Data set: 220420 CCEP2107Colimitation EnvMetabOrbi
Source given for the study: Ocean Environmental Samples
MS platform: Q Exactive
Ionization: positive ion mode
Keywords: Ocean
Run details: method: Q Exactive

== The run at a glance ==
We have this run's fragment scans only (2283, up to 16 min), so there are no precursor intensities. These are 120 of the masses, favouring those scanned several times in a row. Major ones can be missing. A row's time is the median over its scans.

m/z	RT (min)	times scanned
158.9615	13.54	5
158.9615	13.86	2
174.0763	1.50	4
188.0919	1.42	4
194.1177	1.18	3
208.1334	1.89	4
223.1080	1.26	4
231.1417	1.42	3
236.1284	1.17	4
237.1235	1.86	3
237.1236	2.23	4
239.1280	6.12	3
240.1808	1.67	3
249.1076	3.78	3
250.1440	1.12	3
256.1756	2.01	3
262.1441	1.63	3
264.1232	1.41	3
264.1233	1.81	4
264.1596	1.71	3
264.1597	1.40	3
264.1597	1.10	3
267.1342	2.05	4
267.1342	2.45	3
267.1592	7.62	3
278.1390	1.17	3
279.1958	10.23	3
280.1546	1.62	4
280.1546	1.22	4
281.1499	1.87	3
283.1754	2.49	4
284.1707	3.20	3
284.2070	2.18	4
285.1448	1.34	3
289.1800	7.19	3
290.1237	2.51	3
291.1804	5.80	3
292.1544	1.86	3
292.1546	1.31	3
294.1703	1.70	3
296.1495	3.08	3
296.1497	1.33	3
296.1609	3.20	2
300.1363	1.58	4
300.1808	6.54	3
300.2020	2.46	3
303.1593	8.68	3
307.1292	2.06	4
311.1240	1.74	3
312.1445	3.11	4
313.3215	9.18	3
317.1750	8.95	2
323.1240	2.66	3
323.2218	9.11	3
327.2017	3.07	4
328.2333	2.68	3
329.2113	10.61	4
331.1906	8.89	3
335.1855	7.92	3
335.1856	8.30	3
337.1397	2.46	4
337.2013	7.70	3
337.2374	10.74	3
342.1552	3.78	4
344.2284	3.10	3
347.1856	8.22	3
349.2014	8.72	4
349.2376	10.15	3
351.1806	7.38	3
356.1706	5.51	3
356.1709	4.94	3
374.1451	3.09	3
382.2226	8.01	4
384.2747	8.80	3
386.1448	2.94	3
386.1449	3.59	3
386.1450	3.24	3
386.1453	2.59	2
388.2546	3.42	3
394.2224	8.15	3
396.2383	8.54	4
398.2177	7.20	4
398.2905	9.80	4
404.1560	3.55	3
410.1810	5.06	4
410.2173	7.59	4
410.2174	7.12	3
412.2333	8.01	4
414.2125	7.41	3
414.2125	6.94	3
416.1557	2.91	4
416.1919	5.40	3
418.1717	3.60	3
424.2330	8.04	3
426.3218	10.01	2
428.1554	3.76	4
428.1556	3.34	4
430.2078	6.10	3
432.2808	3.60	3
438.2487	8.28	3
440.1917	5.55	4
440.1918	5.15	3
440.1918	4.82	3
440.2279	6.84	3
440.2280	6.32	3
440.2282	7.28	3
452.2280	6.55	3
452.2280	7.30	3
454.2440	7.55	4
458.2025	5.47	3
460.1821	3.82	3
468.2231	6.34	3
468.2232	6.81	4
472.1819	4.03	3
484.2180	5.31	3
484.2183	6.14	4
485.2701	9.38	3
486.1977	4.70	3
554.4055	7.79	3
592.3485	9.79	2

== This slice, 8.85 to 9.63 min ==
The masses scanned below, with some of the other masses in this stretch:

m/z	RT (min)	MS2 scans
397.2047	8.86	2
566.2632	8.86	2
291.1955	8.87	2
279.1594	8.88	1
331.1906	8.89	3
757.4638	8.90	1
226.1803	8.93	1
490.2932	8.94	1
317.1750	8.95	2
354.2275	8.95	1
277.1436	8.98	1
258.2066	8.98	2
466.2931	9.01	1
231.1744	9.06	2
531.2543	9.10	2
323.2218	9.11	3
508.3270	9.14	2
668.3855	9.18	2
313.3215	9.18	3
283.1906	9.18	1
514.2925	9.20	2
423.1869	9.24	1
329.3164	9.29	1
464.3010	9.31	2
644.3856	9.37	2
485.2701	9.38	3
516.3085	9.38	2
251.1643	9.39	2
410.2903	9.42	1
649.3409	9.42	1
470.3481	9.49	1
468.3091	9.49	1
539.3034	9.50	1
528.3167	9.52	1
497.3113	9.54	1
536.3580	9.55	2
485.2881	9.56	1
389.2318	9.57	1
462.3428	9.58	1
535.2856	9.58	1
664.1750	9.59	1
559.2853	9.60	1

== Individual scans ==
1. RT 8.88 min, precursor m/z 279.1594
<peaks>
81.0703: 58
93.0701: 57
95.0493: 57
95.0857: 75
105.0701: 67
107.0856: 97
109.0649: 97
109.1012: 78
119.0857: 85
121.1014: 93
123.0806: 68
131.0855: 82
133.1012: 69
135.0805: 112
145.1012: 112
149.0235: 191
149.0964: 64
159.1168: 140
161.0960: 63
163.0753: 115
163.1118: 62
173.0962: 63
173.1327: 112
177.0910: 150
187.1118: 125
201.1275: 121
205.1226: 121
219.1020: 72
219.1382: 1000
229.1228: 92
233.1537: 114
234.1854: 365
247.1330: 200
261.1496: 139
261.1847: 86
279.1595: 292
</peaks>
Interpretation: C16H23O4+; most likely C16H22O4 as [M+H]+. No structure assigned.
Peak formulas, by exact mass:
  81.0703 C6H9+
  93.0701 C7H9+
  95.0493 C6H7O+
  95.0857 C7H11+
  105.0701 C8H9+
  107.0856 C8H11+
  109.0649 C7H9O+
  109.1012 C8H13+
  119.0857 C9H11+
  121.1014 C9H13+
  123.0806 C8H11O+
  131.0855 C10H11+
  135.0805 C9H11O+
  149.0235 C8H5O3+
  149.0964 C10H13O+
  159.1168 C12H15+
  161.0960 C11H13O+
  163.0753 C10H11O2+
  163.1118 C11H15O+
  173.0962 C12H13O+
  173.1327 C13H17+
  177.0910 C11H13O2+
  187.1118 C13H15O+ loss of C3H8O3
  201.1275 C14H17O+ loss of C2H6O3
  205.1226 C13H17O2+ loss of C3H6O2
  219.1020 C13H15O3+ loss of C3H8O
  219.1382 C14H19O2+ loss of C2H4O2
  229.1228 C15H17O2+
  233.1537 C15H21O2+ loss of CH2O2
  247.1330 C15H19O3+ loss of CH4O
  261.1496 C16H21O3+ loss of H2O
  279.1595 C16H23O4+ (precursor)

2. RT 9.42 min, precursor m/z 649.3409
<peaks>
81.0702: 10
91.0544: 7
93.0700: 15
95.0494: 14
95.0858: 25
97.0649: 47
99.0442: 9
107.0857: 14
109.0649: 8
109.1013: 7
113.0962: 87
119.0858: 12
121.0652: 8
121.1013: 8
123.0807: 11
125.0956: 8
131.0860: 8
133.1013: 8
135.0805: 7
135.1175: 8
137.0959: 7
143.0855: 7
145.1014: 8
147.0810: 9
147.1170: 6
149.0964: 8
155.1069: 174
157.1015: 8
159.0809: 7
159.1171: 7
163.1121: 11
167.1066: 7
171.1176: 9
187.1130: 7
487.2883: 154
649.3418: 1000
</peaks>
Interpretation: Tentative composition C29H54NaO14+.
Peak formulas, by exact mass:
  81.0702 C6H9+
  93.0700 C7H9+
  95.0494 C6H7O+
  95.0858 C7H11+
  97.0649 C6H9O+
  99.0442 C5H7O2+
  107.0857 C8H11+
  109.0649 C7H9O+
  113.0962 C7H13O+
  119.0858 C9H11+
  121.0652 C8H9O+
  121.1013 C9H13+
  123.0807 C8H11O+
  125.0956 C8H13O+
  131.0860 C10H11+
  135.0805 C9H11O+
  135.1175 C10H15+
  137.0959 C9H13O+
  147.0810 C10H11O+
  149.0964 C10H13O+
  155.1069 C9H15O2+
  157.1015 C12H13+
  163.1121 C11H15O+
  167.1066 C10H15O2+
  171.1176 C13H15+
  487.2883 C23H44NaO9+
  649.3418 C29H54NaO14+ (precursor)

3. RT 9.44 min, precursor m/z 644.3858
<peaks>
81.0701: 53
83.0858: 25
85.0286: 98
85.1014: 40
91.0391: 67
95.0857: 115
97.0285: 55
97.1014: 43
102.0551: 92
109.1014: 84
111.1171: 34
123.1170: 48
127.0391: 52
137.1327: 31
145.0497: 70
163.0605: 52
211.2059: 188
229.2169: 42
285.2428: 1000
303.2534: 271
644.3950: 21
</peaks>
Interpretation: Tentative composition C29H58NO14+.
Peak formulas, by exact mass:
  81.0701 C6H9+
  85.0286 C4H5O2+
  85.1014 C6H13+
  91.0391 C3H7O3+
  95.0857 C7H11+
  97.0285 C5H5O2+
  97.1014 C7H13+
  109.1014 C8H13+
  123.1170 C9H15+
  127.0391 C6H7O3+
  145.0497 C6H9O4+
  163.0605 C6H11O5+
  211.2059 C14H27O+
  229.2169 C14H29O2+
  285.2428 C17H33O3+
  303.2534 C17H35O4+

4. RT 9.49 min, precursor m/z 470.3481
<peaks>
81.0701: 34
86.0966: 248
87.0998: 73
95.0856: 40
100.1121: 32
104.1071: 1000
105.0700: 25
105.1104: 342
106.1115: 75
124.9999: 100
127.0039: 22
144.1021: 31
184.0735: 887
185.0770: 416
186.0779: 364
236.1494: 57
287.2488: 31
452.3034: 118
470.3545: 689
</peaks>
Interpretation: By mass alone: 104.1071 C5H14NO+, 86.0966 C5H12N+. Possible markers: 104.1071 (choline).

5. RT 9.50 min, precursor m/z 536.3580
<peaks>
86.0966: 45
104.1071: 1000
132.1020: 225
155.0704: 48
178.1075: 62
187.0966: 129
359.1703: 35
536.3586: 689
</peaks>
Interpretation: [M+H]+ of C30H49NO7; probably LDGCC 20:5, CCC=CCC=CCC=CCC=CCC=CCCCC(=O)OCC(O)COC(OCC[N+](C)(C)C)C(=O)[O-] or a near isomer. This scan alone may not settle the call.
Structure candidates for C30H49NO7 [M+H]+, most likely first:
  LDGCC 20:5, CCC=CCC=CCC=CCC=CCC=CCCCC(=O)OCC(O)COC(OCC[N+](C)(C)C)C(=O)[O-]: 23%
  not listed: 77%
Peak formulas, by exact mass:
  86.0966 C5H12N+
  104.1071 C5H14NO+
  132.1020 C6H14NO2+
  155.0704 C8H11O3+
  178.1075 C7H16NO4+
  187.0966 C9H15O4+
  536.3586 C30H50NO7+ (precursor)

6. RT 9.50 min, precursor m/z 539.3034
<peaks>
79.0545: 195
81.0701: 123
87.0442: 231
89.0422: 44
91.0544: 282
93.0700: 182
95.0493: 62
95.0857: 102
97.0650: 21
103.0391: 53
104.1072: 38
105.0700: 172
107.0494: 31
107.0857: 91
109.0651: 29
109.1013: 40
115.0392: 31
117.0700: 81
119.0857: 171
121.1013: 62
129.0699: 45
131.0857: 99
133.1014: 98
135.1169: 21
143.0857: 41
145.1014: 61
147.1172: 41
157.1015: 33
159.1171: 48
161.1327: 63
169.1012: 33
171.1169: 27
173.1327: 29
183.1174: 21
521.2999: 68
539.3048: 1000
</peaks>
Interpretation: By mass alone: 173.1327 C13H17+, 171.1169 C13H15+, 169.1012 C13H13+, 161.1327 C12H17+, 159.1171 C12H15+, 157.1015 C12H13+, 147.1172 C11H15+, 143.0857 C11H11+, 135.1169 C10H15+, 131.0857 C10H11+, 129.0699 C10H9+, 121.1013 C9H13+, 119.0857 C9H11+, 117.0700 C9H9+, 115.0392 C5H7O3+, 109.1013 C8H13+, 109.0651 C7H9O+, 107.0857 C8H11+, 107.0494 C7H7O+, 105.0700 C8H9+, 104.1072 C5H14NO+, 103.0391 C4H7O3+, 97.0650 C6H9O+, 95.0857 C7H11+, 95.0493 C6H7O+, 93.0700 C7H9+, 91.0544 C7H7+, 87.0442 C4H7O2+, 81.0701 C6H9+, 79.0545 C6H7+. Possible markers: 91.0544 (benzyl or tropylium).

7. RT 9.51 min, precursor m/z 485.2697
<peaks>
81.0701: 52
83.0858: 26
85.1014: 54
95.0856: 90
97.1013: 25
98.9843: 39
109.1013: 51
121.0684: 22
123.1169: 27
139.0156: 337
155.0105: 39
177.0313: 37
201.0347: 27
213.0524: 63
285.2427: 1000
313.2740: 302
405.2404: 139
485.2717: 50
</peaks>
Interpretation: By mass alone: 109.1013 C8H13+, 95.0856 C7H11+, 85.1014 C6H13+, 81.0701 C6H9+.

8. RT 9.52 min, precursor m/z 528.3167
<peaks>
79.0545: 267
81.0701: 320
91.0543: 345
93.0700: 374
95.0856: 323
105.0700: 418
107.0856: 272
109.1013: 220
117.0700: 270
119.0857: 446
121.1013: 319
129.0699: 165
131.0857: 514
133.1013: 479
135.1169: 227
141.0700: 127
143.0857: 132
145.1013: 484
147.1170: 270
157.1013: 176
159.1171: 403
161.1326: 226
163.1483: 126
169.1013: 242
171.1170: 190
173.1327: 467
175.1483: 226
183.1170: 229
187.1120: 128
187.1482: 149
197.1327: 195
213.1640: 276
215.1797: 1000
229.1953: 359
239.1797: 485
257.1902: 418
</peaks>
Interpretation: Tentative composition C27H46NO9+.
Peak formulas, by exact mass:
  79.0545 C6H7+
  81.0701 C6H9+
  91.0543 C7H7+
  93.0700 C7H9+
  95.0856 C7H11+
  105.0700 C8H9+
  107.0856 C8H11+
  109.1013 C8H13+
  117.0700 C9H9+
  119.0857 C9H11+
  121.1013 C9H13+
  129.0699 C10H9+
  131.0857 C10H11+
  135.1169 C10H15+
  141.0700 C11H9+
  143.0857 C11H11+
  147.1170 C11H15+
  157.1013 C12H13+
  159.1171 C12H15+
  161.1326 C12H17+
  163.1483 C12H19+
  169.1013 C13H13+
  171.1170 C13H15+
  173.1327 C13H17+
  175.1483 C13H19+
  183.1170 C14H15+
  187.1120 C13H15O+
  187.1482 C14H19+
  197.1327 C15H17+
  213.1640 C16H21+
  215.1797 C16H23+
  229.1953 C17H25+
  239.1797 C18H23+
  257.1902 C18H25O+

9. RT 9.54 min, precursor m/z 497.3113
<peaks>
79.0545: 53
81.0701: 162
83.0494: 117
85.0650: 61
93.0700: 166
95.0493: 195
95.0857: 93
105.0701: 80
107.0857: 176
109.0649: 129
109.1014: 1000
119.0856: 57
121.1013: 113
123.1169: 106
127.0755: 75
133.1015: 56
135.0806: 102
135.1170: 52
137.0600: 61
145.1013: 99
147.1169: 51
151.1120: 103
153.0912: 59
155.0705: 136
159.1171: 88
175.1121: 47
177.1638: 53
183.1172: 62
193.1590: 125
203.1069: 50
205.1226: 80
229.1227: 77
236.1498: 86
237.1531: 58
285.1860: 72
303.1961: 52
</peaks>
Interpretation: C27H45O8+; most likely C27H44O8 as [M+H]+. No structure assigned.
Peak formulas, by exact mass:
  79.0545 C6H7+
  81.0701 C6H9+
  83.0494 C5H7O+
  85.0650 C5H9O+
  93.0700 C7H9+
  95.0493 C6H7O+
  95.0857 C7H11+
  105.0701 C8H9+
  107.0857 C8H11+
  109.0649 C7H9O+
  109.1014 C8H13+
  119.0856 C9H11+
  121.1013 C9H13+
  123.1169 C9H15+
  127.0755 C7H11O2+
  135.0806 C9H11O+
  135.1170 C10H15+
  137.0600 C8H9O2+
  147.1169 C11H15+
  151.1120 C10H15O+
  153.0912 C9H13O2+
  155.0705 C8H11O3+
  159.1171 C12H15+
  175.1121 C12H15O+
  177.1638 C13H21+
  183.1172 C14H15+
  193.1590 C13H21O+
  203.1069 C13H15O2+
  205.1226 C13H17O2+
  229.1227 C15H17O2+
  303.1961 C19H27O3+

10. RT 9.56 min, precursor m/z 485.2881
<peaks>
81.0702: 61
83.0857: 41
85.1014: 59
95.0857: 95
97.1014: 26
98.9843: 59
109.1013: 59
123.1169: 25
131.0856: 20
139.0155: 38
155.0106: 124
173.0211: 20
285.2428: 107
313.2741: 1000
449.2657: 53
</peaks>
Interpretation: Tentatively the lipid LPG 16:0 (C22H45O9P, [M+H]+).
Peak formulas, by exact mass:
  81.0702 C6H9+
  83.0857 C6H11+
  85.1014 C6H13+
  95.0857 C7H11+
  98.9843 H4O4P+
  109.1013 C8H13+
  155.0106 C3H8O5P+
  285.2428 C17H33O3+
  313.2741 C19H37O3+
  449.2657 C22H42O7P+ loss of 2 H2O

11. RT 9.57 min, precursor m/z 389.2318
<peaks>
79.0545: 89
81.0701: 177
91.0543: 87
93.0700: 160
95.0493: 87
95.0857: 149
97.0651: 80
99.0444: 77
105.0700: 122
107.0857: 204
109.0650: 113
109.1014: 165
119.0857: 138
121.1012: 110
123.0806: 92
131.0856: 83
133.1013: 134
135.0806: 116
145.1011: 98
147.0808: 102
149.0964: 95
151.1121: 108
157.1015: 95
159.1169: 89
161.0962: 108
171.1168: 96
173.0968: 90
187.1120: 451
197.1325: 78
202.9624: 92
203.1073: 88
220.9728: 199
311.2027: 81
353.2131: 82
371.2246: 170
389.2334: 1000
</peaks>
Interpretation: Tentative composition C23H33O5+.
Peak formulas, by exact mass:
  79.0545 C6H7+
  81.0701 C6H9+
  91.0543 C7H7+
  93.0700 C7H9+
  95.0493 C6H7O+
  95.0857 C7H11+
  97.0651 C6H9O+
  99.0444 C5H7O2+
  105.0700 C8H9+
  107.0857 C8H11+
  109.0650 C7H9O+
  109.1014 C8H13+
  119.0857 C9H11+
  121.1012 C9H13+
  123.0806 C8H11O+
  131.0856 C10H11+
  135.0806 C9H11O+
  147.0808 C10H11O+
  149.0964 C10H13O+
  151.1121 C10H15O+
  157.1015 C12H13+
  159.1169 C12H15+
  161.0962 C11H13O+
  171.1168 C13H15+
  173.0968 C12H13O+
  187.1120 C13H15O+
  197.1325 C15H17+
  203.1073 C13H15O2+
  389.2334 C23H33O5+ (precursor)

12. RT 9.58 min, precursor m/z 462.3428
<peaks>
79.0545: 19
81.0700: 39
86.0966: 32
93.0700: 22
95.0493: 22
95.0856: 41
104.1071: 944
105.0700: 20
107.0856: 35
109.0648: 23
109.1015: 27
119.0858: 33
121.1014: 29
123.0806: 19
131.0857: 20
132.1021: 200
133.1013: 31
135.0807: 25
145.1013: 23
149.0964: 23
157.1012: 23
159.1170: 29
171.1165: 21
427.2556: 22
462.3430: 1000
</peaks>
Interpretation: [M+H]+ of C24H47NO7; a weak lead is LDGCC 14:0, CCCCCCCCCCCCCC(=O)OCC(O)COC(OCC[N+](C)(C)C)C(=O)[O-] or something close to it.
Structure candidates for C24H47NO7 [M+H]+, most likely first:
  LDGCC 14:0, CCCCCCCCCCCCCC(=O)OCC(O)COC(OCC[N+](C)(C)C)C(=O)[O-]: 44%
  not listed: 56%
Peak formulas, by exact mass:
  81.0700 C6H9+
  95.0856 C7H11+
  104.1071 C5H14NO+
  132.1021 C6H14NO2+
  462.3430 C24H48NO7+ (precursor)

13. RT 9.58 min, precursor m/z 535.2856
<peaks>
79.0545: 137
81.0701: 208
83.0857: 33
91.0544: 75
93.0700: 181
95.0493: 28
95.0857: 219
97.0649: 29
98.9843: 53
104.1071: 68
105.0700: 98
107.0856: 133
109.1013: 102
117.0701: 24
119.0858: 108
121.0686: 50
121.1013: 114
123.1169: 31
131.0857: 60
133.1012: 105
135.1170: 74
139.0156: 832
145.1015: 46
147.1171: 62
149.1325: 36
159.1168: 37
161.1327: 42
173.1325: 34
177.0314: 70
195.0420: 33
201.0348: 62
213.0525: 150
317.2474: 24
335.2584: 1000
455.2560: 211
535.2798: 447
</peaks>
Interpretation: By mass alone: 147.1171 C11H15+, 135.1170 C10H15+, 131.0857 C10H11+, 121.1013 C9H13+, 119.0858 C9H11+, 109.1013 C8H13+, 107.0856 C8H11+, 105.0700 C8H9+, 104.1071 C5H14NO+, 95.0857 C7H11+, 93.0700 C7H9+, 91.0544 C7H7+, 81.0701 C6H9+, 79.0545 C6H7+. Tentative formulas, best first: C26H48O7PS+, score 0.09.

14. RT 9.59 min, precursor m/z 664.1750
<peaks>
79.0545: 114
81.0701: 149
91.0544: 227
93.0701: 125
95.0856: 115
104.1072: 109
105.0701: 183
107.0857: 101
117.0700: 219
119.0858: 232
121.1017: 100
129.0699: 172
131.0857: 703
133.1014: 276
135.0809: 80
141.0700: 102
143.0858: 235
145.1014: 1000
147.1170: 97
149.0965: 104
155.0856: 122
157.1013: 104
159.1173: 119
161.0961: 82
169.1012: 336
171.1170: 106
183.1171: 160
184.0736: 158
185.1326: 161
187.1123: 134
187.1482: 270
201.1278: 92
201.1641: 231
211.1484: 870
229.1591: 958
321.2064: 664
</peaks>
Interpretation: By mass alone: 171.1170 C13H15+, 169.1012 C13H13+, 159.1173 C12H15+, 157.1013 C12H13+, 155.0856 C12H11+, 149.0965 C10H13O+, 147.1170 C11H15+, 143.0858 C11H11+, 141.0700 C11H9+, 135.0809 C9H11O+, 131.0857 C10H11+, 129.0699 C10H9+, 121.1017 C9H13+, 119.0858 C9H11+, 117.0700 C9H9+, 107.0857 C8H11+, 105.0701 C8H9+, 104.1072 C5H14NO+, 95.0856 C7H11+, 93.0701 C7H9+, 91.0544 C7H7+, 81.0701 C6H9+, 79.0545 C6H7+. Possible markers: 91.0544 (benzyl or tropylium).

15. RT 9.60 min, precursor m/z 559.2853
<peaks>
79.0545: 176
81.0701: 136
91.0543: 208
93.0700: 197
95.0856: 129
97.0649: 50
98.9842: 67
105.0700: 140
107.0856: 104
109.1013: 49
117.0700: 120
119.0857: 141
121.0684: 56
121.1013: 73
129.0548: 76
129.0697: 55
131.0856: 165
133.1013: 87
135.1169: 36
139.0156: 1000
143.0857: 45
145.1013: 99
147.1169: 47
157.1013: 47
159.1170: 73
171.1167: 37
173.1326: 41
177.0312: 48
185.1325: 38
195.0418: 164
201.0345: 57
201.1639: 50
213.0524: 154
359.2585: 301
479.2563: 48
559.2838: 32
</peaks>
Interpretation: Tentative composition C28H48O7PS+.
Peak formulas, by exact mass:
  79.0545 C6H7+
  81.0701 C6H9+
  91.0543 C7H7+
  93.0700 C7H9+
  95.0856 C7H11+
  97.0649 C6H9O+
  98.9842 H4O4P+
  105.0700 C8H9+
  107.0856 C8H11+
  109.1013 C8H13+
  117.0700 C9H9+
  119.0857 C9H11+
  121.0684 C5H13OS+
  121.1013 C9H13+
  129.0548 C6H9O3+
  129.0697 C10H9+
  131.0856 C10H11+
  139.0156 C3H8O4P+
  143.0857 C11H11+
  147.1169 C11H15+
  157.1013 C12H13+
  159.1170 C12H15+
  173.1326 C13H17+
  177.0312 C6H10O4P+
  195.0418 C6H12O5P+
  201.1639 C15H21+
  213.0524 C6H14O6P+
  359.2585 C23H35O3+
  479.2563 C26H40O6P+
  559.2838 C28H48O7PS+ (precursor)

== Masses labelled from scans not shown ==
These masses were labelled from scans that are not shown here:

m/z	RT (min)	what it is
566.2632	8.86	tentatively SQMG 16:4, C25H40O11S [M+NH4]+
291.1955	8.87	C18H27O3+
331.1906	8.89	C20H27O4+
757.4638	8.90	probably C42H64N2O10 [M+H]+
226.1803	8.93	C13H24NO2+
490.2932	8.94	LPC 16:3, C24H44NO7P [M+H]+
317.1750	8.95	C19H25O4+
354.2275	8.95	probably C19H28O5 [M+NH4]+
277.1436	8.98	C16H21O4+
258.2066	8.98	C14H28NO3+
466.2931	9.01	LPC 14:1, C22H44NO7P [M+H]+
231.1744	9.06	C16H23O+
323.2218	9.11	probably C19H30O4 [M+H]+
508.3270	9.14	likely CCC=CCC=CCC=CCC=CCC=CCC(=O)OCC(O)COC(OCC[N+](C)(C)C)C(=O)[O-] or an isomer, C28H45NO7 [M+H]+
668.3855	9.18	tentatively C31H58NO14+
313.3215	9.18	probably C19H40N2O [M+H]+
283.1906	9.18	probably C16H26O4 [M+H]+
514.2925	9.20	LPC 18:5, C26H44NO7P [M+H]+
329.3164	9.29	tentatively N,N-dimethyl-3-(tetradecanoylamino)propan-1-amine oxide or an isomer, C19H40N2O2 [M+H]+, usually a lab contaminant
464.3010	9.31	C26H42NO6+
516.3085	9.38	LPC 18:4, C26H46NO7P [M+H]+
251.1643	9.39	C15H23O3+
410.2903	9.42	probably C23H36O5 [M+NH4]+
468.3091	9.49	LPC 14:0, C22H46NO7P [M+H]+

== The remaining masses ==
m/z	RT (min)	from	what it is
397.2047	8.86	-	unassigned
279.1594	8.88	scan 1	probably C16H22O4 [M+H]+
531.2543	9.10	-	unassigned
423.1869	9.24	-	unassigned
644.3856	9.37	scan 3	tentatively C29H58NO14+
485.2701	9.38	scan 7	unassigned
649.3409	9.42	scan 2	tentatively C29H54NaO14+
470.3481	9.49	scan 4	unassigned
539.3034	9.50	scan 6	unassigned
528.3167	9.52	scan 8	tentatively C27H46NO9+
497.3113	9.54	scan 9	probably C27H44O8 [M+H]+
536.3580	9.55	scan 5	likely LDGCC 20:5 or an isomer, C30H49NO7 [M+H]+
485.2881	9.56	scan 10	tentatively LPG 16:0, C22H45O9P [M+H]+
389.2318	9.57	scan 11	tentatively C23H33O5+
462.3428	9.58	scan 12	tentatively LDGCC 14:0 or an isomer, C24H47NO7 [M+H]+
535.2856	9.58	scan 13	unassigned
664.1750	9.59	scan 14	unassigned
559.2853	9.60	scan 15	tentatively C28H48O7PS+